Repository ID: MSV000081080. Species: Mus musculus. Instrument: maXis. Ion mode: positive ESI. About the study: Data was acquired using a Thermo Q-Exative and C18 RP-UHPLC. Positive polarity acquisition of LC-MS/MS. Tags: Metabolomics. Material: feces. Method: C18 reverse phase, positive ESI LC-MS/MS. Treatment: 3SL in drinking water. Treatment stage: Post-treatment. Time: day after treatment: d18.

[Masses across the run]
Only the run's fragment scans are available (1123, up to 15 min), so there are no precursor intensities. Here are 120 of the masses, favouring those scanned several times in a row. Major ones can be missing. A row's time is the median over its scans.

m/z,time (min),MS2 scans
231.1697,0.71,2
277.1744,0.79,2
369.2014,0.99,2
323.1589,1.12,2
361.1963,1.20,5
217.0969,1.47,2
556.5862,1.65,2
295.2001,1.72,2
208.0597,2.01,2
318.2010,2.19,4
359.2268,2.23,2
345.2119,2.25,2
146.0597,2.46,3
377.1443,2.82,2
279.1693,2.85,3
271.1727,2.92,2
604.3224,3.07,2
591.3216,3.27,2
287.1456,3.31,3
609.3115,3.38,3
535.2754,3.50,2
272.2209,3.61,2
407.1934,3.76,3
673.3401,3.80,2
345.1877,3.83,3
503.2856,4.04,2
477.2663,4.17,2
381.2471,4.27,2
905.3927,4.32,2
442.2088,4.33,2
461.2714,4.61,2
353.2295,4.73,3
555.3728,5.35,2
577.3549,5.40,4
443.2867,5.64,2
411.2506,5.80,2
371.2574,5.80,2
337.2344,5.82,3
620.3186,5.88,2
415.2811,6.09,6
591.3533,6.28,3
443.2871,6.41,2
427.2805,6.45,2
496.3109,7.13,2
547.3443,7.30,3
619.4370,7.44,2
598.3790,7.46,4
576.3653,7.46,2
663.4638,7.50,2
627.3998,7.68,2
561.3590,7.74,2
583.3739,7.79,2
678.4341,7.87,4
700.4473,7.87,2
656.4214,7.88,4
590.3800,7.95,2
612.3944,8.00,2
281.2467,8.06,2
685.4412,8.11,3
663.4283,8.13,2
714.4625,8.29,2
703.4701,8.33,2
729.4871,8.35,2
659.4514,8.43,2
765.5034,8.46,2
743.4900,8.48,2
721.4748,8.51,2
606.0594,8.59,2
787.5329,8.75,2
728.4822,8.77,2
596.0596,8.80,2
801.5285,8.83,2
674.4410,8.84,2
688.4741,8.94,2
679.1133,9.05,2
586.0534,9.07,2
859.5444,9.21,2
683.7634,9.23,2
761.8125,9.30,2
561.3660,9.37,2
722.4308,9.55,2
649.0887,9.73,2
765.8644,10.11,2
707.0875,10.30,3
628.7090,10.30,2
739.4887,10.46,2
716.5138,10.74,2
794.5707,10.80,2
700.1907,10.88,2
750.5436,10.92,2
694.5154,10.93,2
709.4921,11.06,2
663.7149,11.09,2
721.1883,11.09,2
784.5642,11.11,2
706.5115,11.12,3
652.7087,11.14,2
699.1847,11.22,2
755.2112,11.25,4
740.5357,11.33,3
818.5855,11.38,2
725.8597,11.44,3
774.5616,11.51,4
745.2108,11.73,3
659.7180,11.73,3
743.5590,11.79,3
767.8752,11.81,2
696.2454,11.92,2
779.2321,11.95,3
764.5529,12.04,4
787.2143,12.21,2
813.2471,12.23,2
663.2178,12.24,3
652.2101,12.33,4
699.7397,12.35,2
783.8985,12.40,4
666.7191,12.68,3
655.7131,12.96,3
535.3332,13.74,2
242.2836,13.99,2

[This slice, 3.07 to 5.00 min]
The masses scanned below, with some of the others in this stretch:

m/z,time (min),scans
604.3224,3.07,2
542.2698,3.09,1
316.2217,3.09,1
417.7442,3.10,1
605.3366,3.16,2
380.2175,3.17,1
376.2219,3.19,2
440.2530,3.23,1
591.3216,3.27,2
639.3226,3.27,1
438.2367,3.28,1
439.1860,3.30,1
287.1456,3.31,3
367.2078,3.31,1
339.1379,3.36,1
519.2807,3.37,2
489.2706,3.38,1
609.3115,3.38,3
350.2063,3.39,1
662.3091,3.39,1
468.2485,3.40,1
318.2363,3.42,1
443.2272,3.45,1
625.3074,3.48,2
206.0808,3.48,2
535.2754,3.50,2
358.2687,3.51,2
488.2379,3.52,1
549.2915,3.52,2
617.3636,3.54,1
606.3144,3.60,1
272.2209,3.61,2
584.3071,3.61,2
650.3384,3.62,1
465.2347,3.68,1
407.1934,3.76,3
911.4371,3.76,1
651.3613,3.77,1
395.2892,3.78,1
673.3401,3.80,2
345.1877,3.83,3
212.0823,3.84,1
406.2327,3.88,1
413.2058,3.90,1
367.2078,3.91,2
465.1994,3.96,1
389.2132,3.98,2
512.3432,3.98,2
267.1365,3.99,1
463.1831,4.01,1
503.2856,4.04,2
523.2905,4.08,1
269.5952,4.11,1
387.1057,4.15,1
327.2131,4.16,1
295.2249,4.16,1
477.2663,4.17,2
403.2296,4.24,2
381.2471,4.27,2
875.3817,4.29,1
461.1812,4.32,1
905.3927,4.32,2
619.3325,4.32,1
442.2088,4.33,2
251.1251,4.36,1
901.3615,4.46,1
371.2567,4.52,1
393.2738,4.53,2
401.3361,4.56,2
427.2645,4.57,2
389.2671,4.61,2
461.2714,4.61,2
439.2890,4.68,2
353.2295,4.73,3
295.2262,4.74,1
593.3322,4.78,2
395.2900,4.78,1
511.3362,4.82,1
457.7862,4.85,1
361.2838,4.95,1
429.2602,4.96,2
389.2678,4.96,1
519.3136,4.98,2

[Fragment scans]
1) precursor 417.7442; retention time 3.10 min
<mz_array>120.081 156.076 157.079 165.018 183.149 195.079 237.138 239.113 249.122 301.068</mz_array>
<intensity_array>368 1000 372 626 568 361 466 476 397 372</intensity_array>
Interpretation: Low-mass fragments fit 120.081 C8H10N+. Formula: undetermined. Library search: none.

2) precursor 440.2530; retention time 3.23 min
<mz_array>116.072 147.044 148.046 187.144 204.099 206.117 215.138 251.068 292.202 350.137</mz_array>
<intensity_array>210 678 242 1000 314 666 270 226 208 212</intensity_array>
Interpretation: C25H34N3O4+; most likely C25H33N3O4 as [M+H]+. No structure assigned. (p = 0.83).
Peak formulas, by exact mass: 116.072 = C5H10NO2+ | 147.044 = C9H7O2+ | 187.144 = C9H19N2O2+ | 204.099 = C7H14N3O4+ | 206.117 = C12H16NO2+ | 215.138 = C10H19N2O3+ | 292.202 = C16H26N3O2+ (loss of C9H8O2)
Structure candidates for C25H33N3O4 [M+H]+, most likely first: O=C(C=Cc1ccc(O)cc1)NCCCCNCCCNC(=O)CCc1ccc(O)cc1 (in silico), p=14% | NCCCNCCCCN(C(=O)C=Cc1ccc(O)cc1)C(=O)CCc1ccc(O)cc1 (in silico), p=3% | not listed, p=83%

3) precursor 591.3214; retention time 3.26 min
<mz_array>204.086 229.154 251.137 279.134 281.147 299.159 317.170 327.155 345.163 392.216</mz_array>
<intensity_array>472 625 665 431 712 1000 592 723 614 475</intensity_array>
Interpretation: C26H47N4O11+; most likely C26H46N4O11 as [M+H]+. No structure assigned. (p = 0.73).
Peak formulas, by exact mass: 204.086 = C8H14NO5+ | 229.154 = C11H21N2O3+ | 251.137 = C13H19N2O3+ | 279.134 = C14H19N2O4+ | 281.147 = C14H21N2O4+ | 299.159 = C14H23N2O5+ | 317.170 = C14H25N2O6+ | 327.155 = C15H23N2O6+

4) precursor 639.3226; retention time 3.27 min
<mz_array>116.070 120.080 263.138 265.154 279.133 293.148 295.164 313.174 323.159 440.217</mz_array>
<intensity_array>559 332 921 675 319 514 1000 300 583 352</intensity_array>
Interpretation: Tentative composition C30H47N4O11+. (p = 0.64).
Peak formulas, by exact mass: 116.070 = C5H10NO2+ | 120.080 = C8H10N+ | 263.138 = C14H19N2O3+ | 265.154 = C14H21N2O3+ | 279.133 = C14H19N2O4+ | 293.148 = C15H21N2O4+ | 295.164 = C15H23N2O4+ | 313.174 = C15H25N2O5+ | 323.159 = C16H23N2O5+
Structure candidates for C30H46N4O11 [M+H]+, most likely first: CC(C)CC(NC(=O)C(NCC(=O)C(O)C(O)C(O)CO)C(C)O)C(=O)NC(Cc1ccccc1)C(=O)N1CCCC1C(=O)O (in silico), p=14% | not listed, p=86%

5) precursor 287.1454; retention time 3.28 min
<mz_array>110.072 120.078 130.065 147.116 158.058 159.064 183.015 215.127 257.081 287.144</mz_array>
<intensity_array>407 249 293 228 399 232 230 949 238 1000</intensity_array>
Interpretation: Tentative composition C12H24NaO6+. This scan alone may not settle the call. Some main peaks are unassigned, so the spectrum may be mixed.

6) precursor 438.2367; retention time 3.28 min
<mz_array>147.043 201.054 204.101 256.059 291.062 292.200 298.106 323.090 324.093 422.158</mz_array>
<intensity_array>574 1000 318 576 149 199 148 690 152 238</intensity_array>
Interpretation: Tentatively Dicoumaroyl Spermidine, O=C(C=Cc1ccc(O)cc1)NCCCCNCCCNC(=O)C=Cc1ccc(O)cc1 or a related isomer (C25H31N3O4, [M+H]+). (p = 0.57).
Peak formulas, by exact mass: 147.043 = C9H7O2+ | 201.054 = C12H9O3+ | 204.101 = C12H14NO2+ | 256.059 = C14H10NO4+ (loss of C11H22N2) | 292.200 = C16H26N3O2+ (loss of C9H6O2) | 298.106 = C17H16NO4+ (loss of C8H16N2)
Structure candidates for C25H31N3O4 [M+H]+, most likely first: Dicoumaroyl Spermidine, O=C(C=Cc1ccc(O)cc1)NCCCCNCCCNC(=O)C=Cc1ccc(O)cc1, p=26% | O=C1CC(c2ccc(O)cc2)NCCCN(C(=O)C=Cc2ccc(O)cc2)CCCCN1, p=11% | O=C1CC(c2ccc(O)cc2)NCCCCN(C(=O)C=Cc2ccc(O)cc2)CCCN1 (in silico), p=3% | not listed, p=60%

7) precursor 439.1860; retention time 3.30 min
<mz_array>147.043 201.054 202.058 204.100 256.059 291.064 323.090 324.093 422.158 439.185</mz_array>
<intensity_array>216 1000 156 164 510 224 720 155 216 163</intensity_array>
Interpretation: C24H27N2O6+; most likely C24H26N2O6 as [M+H]+. No structure assigned. (p = 0.71).
Peak formulas, by exact mass: 147.043 = C9H7O2+ | 201.054 = C12H9O3+ | 204.100 = C12H14NO2+ | 256.059 = C14H10NO4+ (loss of C10H17NO2) | 291.064 = C18H11O4+ (loss of C6H16N2O2) | 323.090 = C19H15O5+ (loss of C5H12N2O) | 422.158 = C24H24NO6+ (loss of NH3) | 439.185 = C24H27N2O6+ precursor

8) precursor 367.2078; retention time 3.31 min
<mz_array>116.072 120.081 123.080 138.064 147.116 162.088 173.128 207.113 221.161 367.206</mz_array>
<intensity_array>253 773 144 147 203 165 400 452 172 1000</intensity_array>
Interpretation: Low-mass fragments fit 147.116 C11H15+, 120.081 C8H10N+. Formula: undetermined. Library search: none.

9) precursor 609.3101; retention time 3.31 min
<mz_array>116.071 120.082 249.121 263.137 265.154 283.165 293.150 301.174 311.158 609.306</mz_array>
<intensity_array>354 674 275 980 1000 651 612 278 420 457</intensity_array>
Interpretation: Tentative composition C29H45N4O10+. (p = 0.52).
Peak formulas, by exact mass: 116.071 = C5H10NO2+ | 120.082 = C8H10N+ | 249.121 = C13H17N2O3+ | 263.137 = C14H19N2O3+ | 265.154 = C14H21N2O3+ | 283.165 = C14H23N2O4+ | 293.150 = C15H21N2O4+ | 301.174 = C14H25N2O5+ | 311.158 = C15H23N2O5+ | 609.306 = C29H45N4O10+ precursor

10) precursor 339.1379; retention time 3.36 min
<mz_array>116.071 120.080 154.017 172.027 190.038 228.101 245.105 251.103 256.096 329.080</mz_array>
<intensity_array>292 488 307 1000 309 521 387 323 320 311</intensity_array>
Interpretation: Low-mass fragments fit 116.071 C5H10NO2+. Candidate ion formulas, none certain: C16H23N2O4S+ 0.16. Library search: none.

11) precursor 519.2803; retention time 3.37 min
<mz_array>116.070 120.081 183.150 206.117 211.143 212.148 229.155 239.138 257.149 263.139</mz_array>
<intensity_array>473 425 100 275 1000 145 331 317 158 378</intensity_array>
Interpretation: C26H39N4O7+; most likely C26H38N4O7 as [M+H]+. No structure assigned. (p = 0.89).
Peak formulas, by exact mass: 116.070 = C5H10NO2+ | 120.081 = C8H10N+ | 183.150 = C10H19N2O+ | 206.117 = C12H16NO2+ | 211.143 = C11H19N2O2+ | 229.155 = C11H21N2O3+ | 239.138 = C12H19N2O3+ | 257.149 = C12H21N2O4+ | 263.139 = C14H19N2O3+

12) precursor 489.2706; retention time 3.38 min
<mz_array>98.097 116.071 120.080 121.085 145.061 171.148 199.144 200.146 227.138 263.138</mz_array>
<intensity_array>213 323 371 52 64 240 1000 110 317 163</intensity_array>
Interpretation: Tentative composition C25H37N4O6+. (p = 0.64).
Peak formulas, by exact mass: 98.097 = C6H12N+ | 116.071 = C5H10NO2+ | 120.080 = C8H10N+ | 145.061 = C5H9N2O3+ | 171.148 = C9H19N2O+ | 199.144 = C10H19N2O2+ | 227.138 = C11H19N2O3+ | 263.138 = C14H19N2O3+

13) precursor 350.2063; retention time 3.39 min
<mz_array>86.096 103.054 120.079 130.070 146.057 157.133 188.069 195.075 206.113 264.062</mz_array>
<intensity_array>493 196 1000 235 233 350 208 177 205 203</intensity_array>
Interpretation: Low-mass fragments fit 103.054 C8H7+, 86.096 C5H12N+. Formula: undetermined. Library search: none.

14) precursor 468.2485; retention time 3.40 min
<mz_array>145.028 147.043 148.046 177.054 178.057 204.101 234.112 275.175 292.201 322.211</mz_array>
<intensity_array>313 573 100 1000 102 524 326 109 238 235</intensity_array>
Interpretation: Tentatively COc1cc(C=CC(=O)NCCCCN(CCCN)C(=O)C=Cc2ccc(O)cc2)ccc1O or a related isomer (C26H33N3O5, [M+H]+). (p = 0.53). Class: Cinnamic acids and derivatives.
Peak formulas, by exact mass: 145.028 = C9H5O2+ | 147.043 = C9H7O2+ | 177.054 = C10H9O3+ | 204.101 = C12H14NO2+ | 234.112 = C13H16NO3+ | 275.175 = C16H23N2O2+ (loss of C10H11NO3) | 292.201 = C16H26N3O2+ (loss of C10H8O3) | 322.211 = C17H28N3O3+ (loss of C9H6O2)
Structure candidates for C26H33N3O5 [M+H]+, most likely first: COc1cc(C=CC(=O)NCCCCN(CCCN)C(=O)C=Cc2ccc(O)cc2)ccc1O, p=12% | COc1cc(C=CC(=O)NCCCCNCCCNC(=O)C=Cc2ccc(O)cc2)ccc1O, p=11% | COc1cc(C=CC(=O)N(CCCCN)CCCNC(=O)C=Cc2ccc(O)cc2)ccc1O, p=10% | COc1cc(C=CC(=O)NCCCNCCCCNC(=O)C=Cc2ccc(O)cc2)ccc1O, p=5% | not listed, p=62%

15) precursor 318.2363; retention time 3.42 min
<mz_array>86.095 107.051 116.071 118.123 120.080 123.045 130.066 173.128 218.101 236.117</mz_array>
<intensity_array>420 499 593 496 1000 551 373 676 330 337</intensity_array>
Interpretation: Low-mass fragments fit 118.123 C6H16NO+, 116.071 C5H10NO2+, 86.095 C5H12N+. Formula: undetermined. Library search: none.

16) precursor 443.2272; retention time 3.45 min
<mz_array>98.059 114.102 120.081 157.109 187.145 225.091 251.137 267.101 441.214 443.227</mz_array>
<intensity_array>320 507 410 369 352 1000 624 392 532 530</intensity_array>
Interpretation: Tentative composition C23H31N4O5+. This scan alone may not settle the call. (p = 0.74).
Peak formulas, by exact mass: 98.059 = C5H8NO+ | 114.102 = C5H12N3+ | 120.081 = C8H10N+ | 157.109 = C6H13N4O+ | 187.145 = C9H19N2O2+ | 225.091 = C15H13O2+ | 251.137 = C13H19N2O3+ (loss of C10H12N2O2) | 267.101 = C17H15O3+ (loss of C6H16N4O2) | 443.227 = C23H31N4O5+ precursor

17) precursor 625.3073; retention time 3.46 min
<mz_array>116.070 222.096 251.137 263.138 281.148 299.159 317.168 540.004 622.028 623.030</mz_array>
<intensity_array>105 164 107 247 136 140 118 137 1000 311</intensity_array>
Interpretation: C29H45N4O11+; most likely C29H44N4O11 as [M+H]+. No structure assigned. Some main peaks are unassigned, so the spectrum may be mixed.

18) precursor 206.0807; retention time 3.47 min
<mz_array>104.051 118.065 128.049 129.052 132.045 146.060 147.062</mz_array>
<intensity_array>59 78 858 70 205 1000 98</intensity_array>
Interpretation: Tentatively Methyl oxindole-3-acetate, COC(=O)CC1C(=O)Nc2ccccc21 (C11H11NO3, [M+H]+). (p = 0.69).
Peak formulas, by exact mass: 118.065 = C8H8N+ (loss of C3H4O3) | 128.049 = C9H6N+ (loss of C2H6O3) | 132.045 = C8H6NO+ (loss of C3H6O2) | 146.060 = C9H8NO+ (loss of C2H4O2)
Structure candidates for C11H11NO3 [M+H]+, most likely first: Methyl oxindole-3-acetate, COC(=O)CC1C(=O)Nc2ccccc21, p=69% | 2-(4-oxo-2,3-dihydro-1H-quinolin-2-yl)acetic acid, O=C(O)CC1CC(=O)c2ccccc2N1, p=4% | not listed, p=27%

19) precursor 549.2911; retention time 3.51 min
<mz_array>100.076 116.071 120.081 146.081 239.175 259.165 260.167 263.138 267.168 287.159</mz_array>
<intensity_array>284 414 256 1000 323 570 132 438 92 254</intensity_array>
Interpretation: Tentative composition C27H41N4O8+. (p = 0.63).
Peak formulas, by exact mass: 100.076 = C5H10NO+ | 116.071 = C5H10NO2+ | 120.081 = C8H10N+ | 146.081 = C6H12NO3+ | 239.175 = C13H23N2O2+ | 259.165 = C12H23N2O4+ | 263.138 = C14H19N2O3+ | 267.168 = C14H23N2O3+ | 287.159 = C13H23N2O5+

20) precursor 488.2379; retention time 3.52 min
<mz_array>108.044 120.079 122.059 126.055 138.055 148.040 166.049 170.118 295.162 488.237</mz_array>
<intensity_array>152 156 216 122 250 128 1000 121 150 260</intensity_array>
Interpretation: Low-mass fragments fit 138.055 C7H8NO2+. Formula: undetermined. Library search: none.

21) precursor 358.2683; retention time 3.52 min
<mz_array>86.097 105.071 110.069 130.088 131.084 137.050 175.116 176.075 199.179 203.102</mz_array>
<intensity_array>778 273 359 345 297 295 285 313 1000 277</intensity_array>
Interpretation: Tentative composition C18H36N3O4+. This scan alone may not settle the call.

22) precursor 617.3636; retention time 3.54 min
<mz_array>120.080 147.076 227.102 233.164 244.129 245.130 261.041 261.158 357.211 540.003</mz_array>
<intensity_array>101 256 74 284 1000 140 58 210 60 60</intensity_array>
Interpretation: C31H49N6O7+; most likely C31H48N6O7 as [M+H]+. No structure assigned. (p = 0.85). Class: Polypeptides.
Peak formulas, by exact mass: 120.080 = C8H10N+ | 147.076 = C5H11N2O3+ | 233.164 = C14H21N2O+ | 244.129 = C10H18N3O4+ | 261.158 = C15H21N2O2+

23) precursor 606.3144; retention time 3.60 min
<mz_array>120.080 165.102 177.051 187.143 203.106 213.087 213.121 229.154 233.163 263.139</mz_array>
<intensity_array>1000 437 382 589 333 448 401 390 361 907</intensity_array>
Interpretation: Low-mass fragments fit 120.080 C8H10N+. Formula: undetermined. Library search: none.

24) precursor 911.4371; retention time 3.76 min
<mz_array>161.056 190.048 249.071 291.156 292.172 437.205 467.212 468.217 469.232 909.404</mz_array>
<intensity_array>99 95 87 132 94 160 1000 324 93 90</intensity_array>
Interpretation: Tentative composition C48H64N4NaO12+. This ion alone may not settle the call. (p = 0.67)

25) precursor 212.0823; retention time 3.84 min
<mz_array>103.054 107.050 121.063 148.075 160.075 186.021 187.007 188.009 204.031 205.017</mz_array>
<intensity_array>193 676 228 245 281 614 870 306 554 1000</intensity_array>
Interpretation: Low-mass fragments fit 103.054 C8H7+. Formula: undetermined. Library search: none.

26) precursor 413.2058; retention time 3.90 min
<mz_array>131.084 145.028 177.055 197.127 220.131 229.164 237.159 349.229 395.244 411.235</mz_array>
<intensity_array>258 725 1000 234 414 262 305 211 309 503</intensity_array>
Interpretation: C23H29N2O5+; most likely C23H28N2O5 as [M+H]+. No structure assigned. This scan alone may not settle the call. (p = 0.73).
Peak formulas, by exact mass: 145.028 = C9H5O2+ | 177.055 = C10H9O3+ | 197.127 = C10H17N2O2+ | 220.131 = C13H18NO2+ (loss of C10H11NO3) | 237.159 = C13H21N2O2+ (loss of C10H8O3)
Structure candidates for C23H28N2O5 [M+H]+, most likely first: COc1cc(C=CC(=O)NCCCCNC(=O)CCc2ccc(O)cc2)ccc1O (in silico), p=15% | not listed, p=85%

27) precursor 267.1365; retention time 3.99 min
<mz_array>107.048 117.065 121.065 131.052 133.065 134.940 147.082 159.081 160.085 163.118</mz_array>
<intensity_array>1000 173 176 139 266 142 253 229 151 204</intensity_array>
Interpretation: Tentative composition C18H19O2+. Some main peaks are unassigned, so the spectrum may be mixed.

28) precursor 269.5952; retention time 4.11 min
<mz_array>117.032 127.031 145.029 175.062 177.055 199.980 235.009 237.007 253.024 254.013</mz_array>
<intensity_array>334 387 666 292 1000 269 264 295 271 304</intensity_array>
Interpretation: Formula: undetermined. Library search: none.

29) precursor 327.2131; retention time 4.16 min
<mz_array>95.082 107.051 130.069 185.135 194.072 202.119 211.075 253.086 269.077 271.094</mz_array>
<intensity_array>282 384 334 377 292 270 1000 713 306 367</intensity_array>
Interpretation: Formula: undetermined. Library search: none.

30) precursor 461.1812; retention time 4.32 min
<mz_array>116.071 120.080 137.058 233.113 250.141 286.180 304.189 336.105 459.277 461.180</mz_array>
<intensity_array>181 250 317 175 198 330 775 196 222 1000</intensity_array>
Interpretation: Low-mass fragments fit 120.080 C8H10N+, 116.071 C5H10NO2+. Formula: undetermined. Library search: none.

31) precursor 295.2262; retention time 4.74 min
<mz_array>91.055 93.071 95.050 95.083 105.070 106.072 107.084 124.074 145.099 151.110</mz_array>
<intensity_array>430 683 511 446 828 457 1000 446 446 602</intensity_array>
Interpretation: The ion is C18H31O3+. Some main peaks are unassigned, so the spectrum may be mixed.

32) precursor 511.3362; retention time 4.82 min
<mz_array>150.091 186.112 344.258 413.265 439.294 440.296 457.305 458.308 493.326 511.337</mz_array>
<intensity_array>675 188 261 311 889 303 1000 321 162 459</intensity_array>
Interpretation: Tentative composition C27H47N2O7+. This scan alone may not settle the call. (p = 0.78).
Peak formulas, by exact mass: 150.091 = C9H12NO+ | 186.112 = C9H16NO3+ | 344.258 = C22H34NO2+ (loss of C5H13NO5) | 439.294 = C27H39N2O3+ | 457.305 = C27H41N2O4+ (loss of 3 H2O) | 493.326 = C27H45N2O6+ (loss of H2O) | 511.337 = C27H47N2O7+ precursor

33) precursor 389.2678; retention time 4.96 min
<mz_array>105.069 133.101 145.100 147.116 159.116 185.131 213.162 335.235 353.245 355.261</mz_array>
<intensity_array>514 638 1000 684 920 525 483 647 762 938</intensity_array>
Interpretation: The ion is C24H37O4+. (p = 1.00). Class: Steroids and steroid derivatives.
Peak formulas, by exact mass: 105.069 = C8H9+ | 133.101 = C10H13+ | 145.100 = C11H13+ | 147.116 = C11H15+ | 159.116 = C12H15+ | 185.131 = C14H17+ | 213.162 = C16H21+ (loss of C8H16O4) | 335.235 = C24H31O+ (loss of 3 H2O) | 353.245 = C24H33O2+ (loss of 2 H2O)
Structure candidates, most likely first: 3,12-Diketocholanic acid, CC(CCC(=O)O)C1CCC2C3CCC4CC(=O)CCC4(C)C3CC(=O)C12C as [M+H]+, p=27% | CC(CCC(=O)O)C1CCC2C3C(=O)C(O)C4CC(O)CCC4(C)C3CCC12C as [M+H-H2O]+, p=6% | 7-Ketodeoxycholic acid, CC(CCC(=O)O)C1CCC2C3C(=O)CC4CC(O)CCC4(C)C3CC(O)C12C as [M+H-H2O]+, p=4% | 3,7-Diketocholanic acid, CC(CCC(=O)O)C1CCC2C3C(=O)CC4CC(=O)CCC4(C)C3CCC12C as [M+H]+, p=3% | CC(CCC(=O)O)C1CCC2C3C(=O)CC4CC(O)CCC4(C)C3C(O)CC12C as [M+H-H2O]+, p=3% | not listed, p=57%

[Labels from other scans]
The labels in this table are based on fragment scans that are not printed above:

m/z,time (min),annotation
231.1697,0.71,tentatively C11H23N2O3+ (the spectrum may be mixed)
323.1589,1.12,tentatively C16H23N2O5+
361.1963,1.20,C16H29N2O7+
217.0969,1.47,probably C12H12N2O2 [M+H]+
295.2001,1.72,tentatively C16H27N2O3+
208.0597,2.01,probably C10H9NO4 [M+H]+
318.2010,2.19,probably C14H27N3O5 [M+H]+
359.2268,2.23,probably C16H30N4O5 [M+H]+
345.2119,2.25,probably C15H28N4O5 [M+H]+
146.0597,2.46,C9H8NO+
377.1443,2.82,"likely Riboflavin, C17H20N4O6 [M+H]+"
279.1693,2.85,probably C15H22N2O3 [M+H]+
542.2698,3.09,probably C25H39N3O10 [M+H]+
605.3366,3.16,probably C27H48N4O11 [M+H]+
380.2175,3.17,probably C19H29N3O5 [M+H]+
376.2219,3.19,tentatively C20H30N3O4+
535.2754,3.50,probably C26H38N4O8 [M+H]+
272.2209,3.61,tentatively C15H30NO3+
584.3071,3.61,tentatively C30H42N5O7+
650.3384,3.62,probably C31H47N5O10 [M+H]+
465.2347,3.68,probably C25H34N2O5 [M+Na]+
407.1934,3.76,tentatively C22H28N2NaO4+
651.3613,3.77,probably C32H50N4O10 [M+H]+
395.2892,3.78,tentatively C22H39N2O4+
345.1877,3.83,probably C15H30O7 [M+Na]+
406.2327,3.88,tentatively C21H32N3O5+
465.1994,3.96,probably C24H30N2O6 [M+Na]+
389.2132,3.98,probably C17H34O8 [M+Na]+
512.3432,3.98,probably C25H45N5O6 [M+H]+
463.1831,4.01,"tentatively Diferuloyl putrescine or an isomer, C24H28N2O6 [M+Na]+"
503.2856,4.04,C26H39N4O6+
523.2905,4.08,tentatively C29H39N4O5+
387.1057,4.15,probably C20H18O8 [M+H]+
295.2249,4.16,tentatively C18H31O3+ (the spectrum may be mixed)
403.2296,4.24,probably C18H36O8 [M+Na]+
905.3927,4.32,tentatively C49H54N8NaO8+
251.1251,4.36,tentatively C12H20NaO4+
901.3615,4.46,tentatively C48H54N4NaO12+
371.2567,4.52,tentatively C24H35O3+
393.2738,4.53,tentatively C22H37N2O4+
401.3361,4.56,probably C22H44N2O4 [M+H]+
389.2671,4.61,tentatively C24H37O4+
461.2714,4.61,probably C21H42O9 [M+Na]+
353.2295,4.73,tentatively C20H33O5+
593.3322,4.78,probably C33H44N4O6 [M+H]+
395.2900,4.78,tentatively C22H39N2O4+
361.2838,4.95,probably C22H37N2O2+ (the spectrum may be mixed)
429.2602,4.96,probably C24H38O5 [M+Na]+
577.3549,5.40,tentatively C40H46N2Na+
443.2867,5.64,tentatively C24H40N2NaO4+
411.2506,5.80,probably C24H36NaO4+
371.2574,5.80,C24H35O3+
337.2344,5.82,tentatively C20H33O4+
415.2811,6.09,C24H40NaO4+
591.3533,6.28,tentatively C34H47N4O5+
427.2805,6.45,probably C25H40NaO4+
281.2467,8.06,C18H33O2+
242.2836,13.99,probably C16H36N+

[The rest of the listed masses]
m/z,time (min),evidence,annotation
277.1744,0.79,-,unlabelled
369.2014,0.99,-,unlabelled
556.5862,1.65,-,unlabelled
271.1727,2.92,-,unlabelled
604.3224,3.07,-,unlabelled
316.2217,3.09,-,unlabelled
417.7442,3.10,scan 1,unlabelled
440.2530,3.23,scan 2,probably C25H33N3O4 [M+H]+
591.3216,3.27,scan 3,probably C26H46N4O11 [M+H]+
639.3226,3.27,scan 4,tentatively C30H47N4O11+
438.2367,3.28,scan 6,"tentatively Dicoumaroyl Spermidine or an isomer, C25H31N3O4 [M+H]+"
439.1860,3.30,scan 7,probably C24H26N2O6 [M+H]+
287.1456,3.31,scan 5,tentatively C12H24NaO6+ (the spectrum may be mixed)
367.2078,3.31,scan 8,unlabelled
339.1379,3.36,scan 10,unlabelled
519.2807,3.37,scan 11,probably C26H38N4O7 [M+H]+
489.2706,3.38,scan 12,tentatively C25H37N4O6+
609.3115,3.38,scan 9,tentatively C29H45N4O10+
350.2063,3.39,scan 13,unlabelled
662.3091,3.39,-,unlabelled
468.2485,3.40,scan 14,"tentatively COc1cc(C=CC(=O)NCCCCN(CCCN)C(=O)C=Cc2ccc(O)cc2)ccc1O or an isomer, C26H33N3O5 [M+H]+"
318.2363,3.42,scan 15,unlabelled
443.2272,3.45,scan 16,tentatively C23H31N4O5+
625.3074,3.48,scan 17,probably C29H44N4O11 [M+H]+ (the spectrum may be mixed)
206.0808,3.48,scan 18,"tentatively Methyl oxindole-3-acetate, C11H11NO3 [M+H]+"
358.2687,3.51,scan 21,tentatively C18H36N3O4+
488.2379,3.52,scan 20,unlabelled
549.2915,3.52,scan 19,tentatively C27H41N4O8+
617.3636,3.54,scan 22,probably C31H48N6O7 [M+H]+
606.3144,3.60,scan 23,unlabelled
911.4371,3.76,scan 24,tentatively C48H64N4NaO12+
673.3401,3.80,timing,probably [M+Na]+ of the molecule that gives 651.3613 (C32H50N4O10)
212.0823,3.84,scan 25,unlabelled
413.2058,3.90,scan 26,probably C23H28N2O5 [M+H]+
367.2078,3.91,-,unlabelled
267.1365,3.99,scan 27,tentatively C18H19O2+ (the spectrum may be mixed)
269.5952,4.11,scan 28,unlabelled
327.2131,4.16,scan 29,unlabelled
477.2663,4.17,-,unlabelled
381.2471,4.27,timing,probably [M+H]+ of the molecule that gives 403.2296 (C18H36O8)
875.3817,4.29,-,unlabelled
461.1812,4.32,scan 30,unlabelled
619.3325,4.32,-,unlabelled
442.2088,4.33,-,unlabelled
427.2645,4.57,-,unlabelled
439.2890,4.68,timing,probably [M+H]+ of the molecule that gives 461.2714 (C21H42O9)
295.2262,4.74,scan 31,probably C18H31O3+ (the spectrum may be mixed)
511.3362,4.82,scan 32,tentatively C27H47N2O7+
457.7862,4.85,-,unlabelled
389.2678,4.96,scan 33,C24H37O4+
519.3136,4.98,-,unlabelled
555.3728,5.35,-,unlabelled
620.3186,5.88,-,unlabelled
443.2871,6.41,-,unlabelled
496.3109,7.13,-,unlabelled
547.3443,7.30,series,"likely an ethoxylated polymer, in a series with steps of C2H4O"
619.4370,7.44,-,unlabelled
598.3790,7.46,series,"likely an ethoxylated polymer, in a series with steps of C2H4O"
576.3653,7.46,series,"likely an ethoxylated polymer, in a series with steps of C2H4O"
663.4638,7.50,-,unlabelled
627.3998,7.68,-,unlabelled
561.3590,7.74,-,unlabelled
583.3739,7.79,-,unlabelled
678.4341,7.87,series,"likely an ethoxylated polymer, in a series with steps of C2H4O"
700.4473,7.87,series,"likely an ethoxylated polymer, in a series with steps of C2H4O"
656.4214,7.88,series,"likely an ethoxylated polymer, in a series with steps of C2H4O"
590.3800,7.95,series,"likely an ethoxylated polymer, in a series with steps of C2H4O"
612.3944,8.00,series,"likely an ethoxylated polymer, in a series with steps of C2H4O"
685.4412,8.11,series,"likely an ethoxylated polymer, in a series with steps of C2H4O"
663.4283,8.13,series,"likely an ethoxylated polymer, in a series with steps of C2H4O"
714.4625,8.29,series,"likely an ethoxylated polymer, in a series with steps of C2H4O"
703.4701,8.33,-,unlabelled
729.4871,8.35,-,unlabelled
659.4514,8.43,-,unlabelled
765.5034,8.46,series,"likely an ethoxylated polymer, in a series with steps of C2H4O"
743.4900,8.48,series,"likely an ethoxylated polymer, in a series with steps of C2H4O"
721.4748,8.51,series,"likely an ethoxylated polymer, in a series with steps of C2H4O"
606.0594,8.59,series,"likely an ethoxylated polymer, in a series with steps of C2H4O"
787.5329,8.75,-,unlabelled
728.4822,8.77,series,"likely an ethoxylated polymer, in a series with steps of C2H4O"
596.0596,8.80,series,"likely an ethoxylated polymer, in a series with steps of C2H4O"
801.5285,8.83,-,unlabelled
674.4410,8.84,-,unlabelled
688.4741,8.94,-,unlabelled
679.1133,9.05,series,"likely an ethoxylated polymer, in a series with steps of C2H4O"
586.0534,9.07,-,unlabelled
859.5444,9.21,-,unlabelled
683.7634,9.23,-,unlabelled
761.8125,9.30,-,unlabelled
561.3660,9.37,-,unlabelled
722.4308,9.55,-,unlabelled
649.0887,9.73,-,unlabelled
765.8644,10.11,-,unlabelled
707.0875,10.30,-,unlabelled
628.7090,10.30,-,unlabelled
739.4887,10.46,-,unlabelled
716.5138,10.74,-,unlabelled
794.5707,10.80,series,"likely an ethoxylated polymer, in a series with steps of C2H4O"
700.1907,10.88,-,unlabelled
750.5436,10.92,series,"likely an ethoxylated polymer, in a series with steps of C2H4O"
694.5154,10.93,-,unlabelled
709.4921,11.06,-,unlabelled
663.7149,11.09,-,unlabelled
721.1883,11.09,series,"likely an ethoxylated polymer, in a series with steps of C2H4O"
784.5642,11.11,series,"likely an ethoxylated polymer, in a series with steps of C2H4O"
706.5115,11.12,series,"likely an ethoxylated polymer, in a series with steps of C2H4O"
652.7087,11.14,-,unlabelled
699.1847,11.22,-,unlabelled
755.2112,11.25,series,"likely an ethoxylated polymer, in a series with steps of C2H4O"
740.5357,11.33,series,"likely an ethoxylated polymer, in a series with steps of C2H4O"
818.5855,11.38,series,"likely an ethoxylated polymer, in a series with steps of C2H4O"
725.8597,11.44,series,"likely an ethoxylated polymer, in a series with steps of C2H4O"
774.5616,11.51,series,"likely an ethoxylated polymer, in a series with steps of C2H4O"
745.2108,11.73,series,"likely an ethoxylated polymer, in a series with steps of C2H4O"
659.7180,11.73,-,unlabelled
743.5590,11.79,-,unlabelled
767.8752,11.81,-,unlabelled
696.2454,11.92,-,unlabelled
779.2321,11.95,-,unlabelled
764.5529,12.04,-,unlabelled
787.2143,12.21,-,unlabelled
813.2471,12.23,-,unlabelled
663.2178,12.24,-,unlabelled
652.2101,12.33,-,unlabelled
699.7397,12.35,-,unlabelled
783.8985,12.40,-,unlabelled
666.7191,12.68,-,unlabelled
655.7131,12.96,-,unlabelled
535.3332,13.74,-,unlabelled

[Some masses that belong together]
- At 3.77 min, 2 masses probably come from one molecule, C32H50N4O10: 651.3613 [M+H]+ and 673.3401 [M+Na]+.
- At 4.24 min, 2 masses probably come from one molecule, C18H36O8: 403.2296 [M+Na]+ and 381.2471 [M+H]+.
- At 4.61 min, 2 masses probably come from one molecule, C21H42O9: 461.2714 [M+Na]+ and 439.2890 [M+H]+.